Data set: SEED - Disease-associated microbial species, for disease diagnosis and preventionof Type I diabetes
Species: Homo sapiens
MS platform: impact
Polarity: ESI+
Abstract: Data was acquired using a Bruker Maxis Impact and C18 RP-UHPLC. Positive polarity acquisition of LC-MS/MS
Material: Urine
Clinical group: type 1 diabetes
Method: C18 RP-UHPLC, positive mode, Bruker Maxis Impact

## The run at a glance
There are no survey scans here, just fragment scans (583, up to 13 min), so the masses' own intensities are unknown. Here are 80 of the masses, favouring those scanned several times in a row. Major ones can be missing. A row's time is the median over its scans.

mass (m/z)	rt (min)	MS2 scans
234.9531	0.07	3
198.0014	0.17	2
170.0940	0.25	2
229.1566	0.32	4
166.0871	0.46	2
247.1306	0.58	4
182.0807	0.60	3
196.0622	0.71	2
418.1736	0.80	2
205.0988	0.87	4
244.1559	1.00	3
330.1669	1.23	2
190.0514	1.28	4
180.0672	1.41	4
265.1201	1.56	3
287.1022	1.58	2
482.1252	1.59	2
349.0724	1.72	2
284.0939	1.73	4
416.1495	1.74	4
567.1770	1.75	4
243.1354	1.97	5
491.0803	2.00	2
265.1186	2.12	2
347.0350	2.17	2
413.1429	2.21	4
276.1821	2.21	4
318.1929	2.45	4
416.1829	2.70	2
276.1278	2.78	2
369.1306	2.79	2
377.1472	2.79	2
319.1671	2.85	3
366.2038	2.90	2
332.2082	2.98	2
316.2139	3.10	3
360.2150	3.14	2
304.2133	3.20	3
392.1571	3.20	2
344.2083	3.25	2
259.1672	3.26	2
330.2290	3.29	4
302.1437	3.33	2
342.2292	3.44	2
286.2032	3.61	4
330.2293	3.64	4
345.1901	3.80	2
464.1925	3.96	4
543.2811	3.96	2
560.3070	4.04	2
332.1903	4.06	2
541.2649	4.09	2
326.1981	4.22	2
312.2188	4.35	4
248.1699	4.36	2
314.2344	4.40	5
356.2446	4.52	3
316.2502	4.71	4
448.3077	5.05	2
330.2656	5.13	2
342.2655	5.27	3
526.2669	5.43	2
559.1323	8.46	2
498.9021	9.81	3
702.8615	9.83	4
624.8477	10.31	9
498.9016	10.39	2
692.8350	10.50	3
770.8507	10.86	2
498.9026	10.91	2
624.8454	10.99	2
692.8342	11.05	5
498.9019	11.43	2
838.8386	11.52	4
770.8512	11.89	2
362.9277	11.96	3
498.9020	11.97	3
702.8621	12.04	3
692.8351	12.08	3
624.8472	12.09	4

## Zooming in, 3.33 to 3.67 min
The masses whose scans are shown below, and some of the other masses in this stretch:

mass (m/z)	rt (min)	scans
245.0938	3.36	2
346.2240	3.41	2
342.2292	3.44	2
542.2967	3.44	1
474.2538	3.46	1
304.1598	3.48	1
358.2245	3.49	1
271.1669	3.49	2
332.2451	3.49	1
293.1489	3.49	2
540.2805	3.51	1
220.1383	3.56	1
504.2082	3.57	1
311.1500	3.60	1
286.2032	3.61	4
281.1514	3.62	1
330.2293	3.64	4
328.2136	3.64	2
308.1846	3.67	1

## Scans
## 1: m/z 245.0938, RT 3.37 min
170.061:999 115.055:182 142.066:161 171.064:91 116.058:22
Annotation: Likely formula C13H12N2O3 ([M+H]+, ion C13H13N2O3+). Class: Carboxylic acids and derivatives.
Peak formulas, by exact mass: 170.061: C11H8NO+ loss of C2H5NO2; 142.066: C10H8N+; 115.055: C9H7+

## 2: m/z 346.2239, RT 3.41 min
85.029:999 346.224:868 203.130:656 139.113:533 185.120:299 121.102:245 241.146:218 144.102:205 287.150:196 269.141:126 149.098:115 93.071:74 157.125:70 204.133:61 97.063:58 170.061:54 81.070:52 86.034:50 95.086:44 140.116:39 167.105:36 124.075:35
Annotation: Lipid: CAR 10:1;O2 (C17H31NO6, [M+H]+).
Peak formulas, by exact mass: 346.224: precursor; 287.150: C14H23O6+ loss of C3H9N; 269.141: C14H21O5+; 241.146: C13H21O4+; 203.130: C10H19O4+; 185.120: C10H17O3+; 170.061: C11H8NO+; 149.098: C10H13O+; 144.102: C7H14NO2+; 139.113: C9H15O+; 121.102: C9H13+; 95.086: C7H11+; 93.071: C7H9+; 85.029: C4H5O2+; 81.070: C6H9+

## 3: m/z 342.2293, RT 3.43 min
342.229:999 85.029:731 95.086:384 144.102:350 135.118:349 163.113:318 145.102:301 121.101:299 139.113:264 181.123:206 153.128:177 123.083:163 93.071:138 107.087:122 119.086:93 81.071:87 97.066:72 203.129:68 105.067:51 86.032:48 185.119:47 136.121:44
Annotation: Level 3: CAR 11:2;O | C18H31NO5 | [M+H]+.
Peak formulas, by exact mass: 342.229: precursor; 203.129: C10H19O4+; 185.119: C10H17O3+; 181.123: C11H17O2+; 163.113: C11H15O+; 153.128: C10H17O+; 145.102: C11H13+; 144.102: C7H14NO2+; 139.113: C9H15O+; 135.118: C10H15+; 123.083: C8H11O+; 121.101: C9H13+; 119.086: C9H11+; 107.087: C8H11+; 97.066: C6H9O+; 95.086: C7H11+; 93.071: C7H9+; 85.029: C4H5O2+; 81.071: C6H9+

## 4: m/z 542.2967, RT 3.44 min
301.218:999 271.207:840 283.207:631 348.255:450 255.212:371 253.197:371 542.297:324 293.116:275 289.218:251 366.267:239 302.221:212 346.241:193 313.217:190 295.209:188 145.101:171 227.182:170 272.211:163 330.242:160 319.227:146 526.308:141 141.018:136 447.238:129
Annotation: Best ion formula, uncertain: C27H44NO10+.
Peak formulas, by exact mass: 542.297: precursor; 447.238: C25H35O7+; 366.267: C21H36NO4+; 348.255: C21H34NO3+; 346.241: C21H32NO3+; 319.227: C20H31O3+; 313.217: C21H29O2+; 301.218: C20H29O2+; 295.209: C21H27O+; 289.218: C19H29O2+; 283.207: C20H27O+; 271.207: C19H27O+; 255.212: C19H27+; 253.197: C19H25+; 227.182: C17H23+; 145.101: C11H13+; 141.018: C6H5O4+

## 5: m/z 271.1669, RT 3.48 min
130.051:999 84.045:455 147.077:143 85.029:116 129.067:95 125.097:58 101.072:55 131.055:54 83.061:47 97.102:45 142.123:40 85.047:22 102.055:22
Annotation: The ion is C13H23N2O4+. Class: Carboxylic acids and derivatives.
Peak formulas, by exact mass: 147.077: C5H11N2O3+; 142.123: C8H16NO+; 130.051: C5H8NO3+; 129.067: C5H9N2O2+; 125.097: C8H13O+; 101.072: C4H9N2O+; 97.102: C7H13+; 85.029: C4H5O2+; 84.045: C4H6NO+; 83.061: C4H7N2+

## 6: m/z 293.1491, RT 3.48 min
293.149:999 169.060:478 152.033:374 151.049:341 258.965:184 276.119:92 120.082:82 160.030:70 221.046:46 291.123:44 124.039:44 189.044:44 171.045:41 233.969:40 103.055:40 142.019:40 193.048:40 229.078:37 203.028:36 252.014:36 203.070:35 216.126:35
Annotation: Likely formula C13H22N2O4 ([M+Na]+, ion C13H22N2NaO4+). Class: Carboxylic acids and derivatives.
Peak formulas, by exact mass: 293.149: precursor; 216.126: C10H18NO4+ loss of C3H4NNa; 203.070: C10H12NaO3+ loss of C3H10N2O; 193.048: C8H10NaO4+; 152.033: C5H7NNaO3+; 151.049: C5H8N2NaO2+; 120.082: C8H10N+; 103.055: C8H7+

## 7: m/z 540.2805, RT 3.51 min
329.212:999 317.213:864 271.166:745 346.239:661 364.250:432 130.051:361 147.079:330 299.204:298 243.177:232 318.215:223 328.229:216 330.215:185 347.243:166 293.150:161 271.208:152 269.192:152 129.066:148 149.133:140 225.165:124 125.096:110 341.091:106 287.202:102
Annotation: Mass differences fit C6H8O6 to 364.250. Fragments with one fitting formula: 149.133 C11H17+, 130.051 C5H8NO3+. No confident formula. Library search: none.

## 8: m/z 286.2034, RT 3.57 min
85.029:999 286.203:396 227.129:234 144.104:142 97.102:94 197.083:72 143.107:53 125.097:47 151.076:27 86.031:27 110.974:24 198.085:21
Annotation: CAR 8:1, C15H27NO4, [M+H]+; acylcarnitine by its class-specific fragments.
Peak formulas, by exact mass: 286.203: precursor; 227.129: C12H19O4+ loss of C3H9N; 144.104: C7H14NO2+; 143.107: C8H15O2+; 125.097: C8H13O+; 97.102: C7H13+; 85.029: C4H5O2+

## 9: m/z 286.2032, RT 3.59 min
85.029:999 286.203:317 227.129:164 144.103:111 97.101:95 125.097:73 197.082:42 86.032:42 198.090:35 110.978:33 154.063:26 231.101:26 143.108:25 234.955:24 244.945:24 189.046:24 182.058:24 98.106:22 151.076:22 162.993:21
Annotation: Fragments are those of a acylcarnitine. Mass fits CAR 8:1, C15H27NO4, as [M+H]+.
Peak formulas, by exact mass: 286.203: precursor; 227.129: C12H19O4+ loss of C3H9N; 144.103: C7H14NO2+; 125.097: C8H13O+; 97.101: C7H13+; 85.029: C4H5O2+

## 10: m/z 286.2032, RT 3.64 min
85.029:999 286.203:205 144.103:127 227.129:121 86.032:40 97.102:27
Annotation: The ion is C15H28NO4+. Class: Fatty Acyls.
Peak formulas, by exact mass: 286.203: precursor; 227.129: C12H19O4+ loss of C3H9N; 144.103: C7H14NO2+; 85.029: C4H5O2+

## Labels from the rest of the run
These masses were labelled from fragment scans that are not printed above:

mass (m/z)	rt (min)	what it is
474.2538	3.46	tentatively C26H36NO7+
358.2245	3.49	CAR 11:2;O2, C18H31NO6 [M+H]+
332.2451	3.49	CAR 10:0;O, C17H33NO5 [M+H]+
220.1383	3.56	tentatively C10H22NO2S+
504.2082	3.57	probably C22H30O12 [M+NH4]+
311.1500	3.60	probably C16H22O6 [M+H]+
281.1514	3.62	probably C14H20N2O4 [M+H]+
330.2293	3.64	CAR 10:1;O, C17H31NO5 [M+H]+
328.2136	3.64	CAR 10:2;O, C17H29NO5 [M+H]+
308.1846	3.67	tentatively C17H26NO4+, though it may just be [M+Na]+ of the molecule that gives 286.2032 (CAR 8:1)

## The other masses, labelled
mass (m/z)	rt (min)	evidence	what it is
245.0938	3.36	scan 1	probably C13H12N2O3 [M+H]+
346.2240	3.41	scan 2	CAR 10:1;O2, C17H31NO6 [M+H]+
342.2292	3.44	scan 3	CAR 11:2;O, C18H31NO5 [M+H]+
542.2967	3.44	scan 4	tentatively C27H44NO10+
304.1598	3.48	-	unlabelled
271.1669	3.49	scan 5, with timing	probably [M+H]+ of the molecule that gives 293.1489 (C13H22N2O4)
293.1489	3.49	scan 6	probably C13H22N2O4 [M+Na]+
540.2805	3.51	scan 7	unlabelled
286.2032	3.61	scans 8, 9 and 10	CAR 8:1, C15H27NO4 [M+H]+

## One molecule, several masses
- At 3.49 min, 2 masses probably come from one molecule, C13H22N2O4: 293.1489 [M+Na]+ and 271.1669 [M+H]+.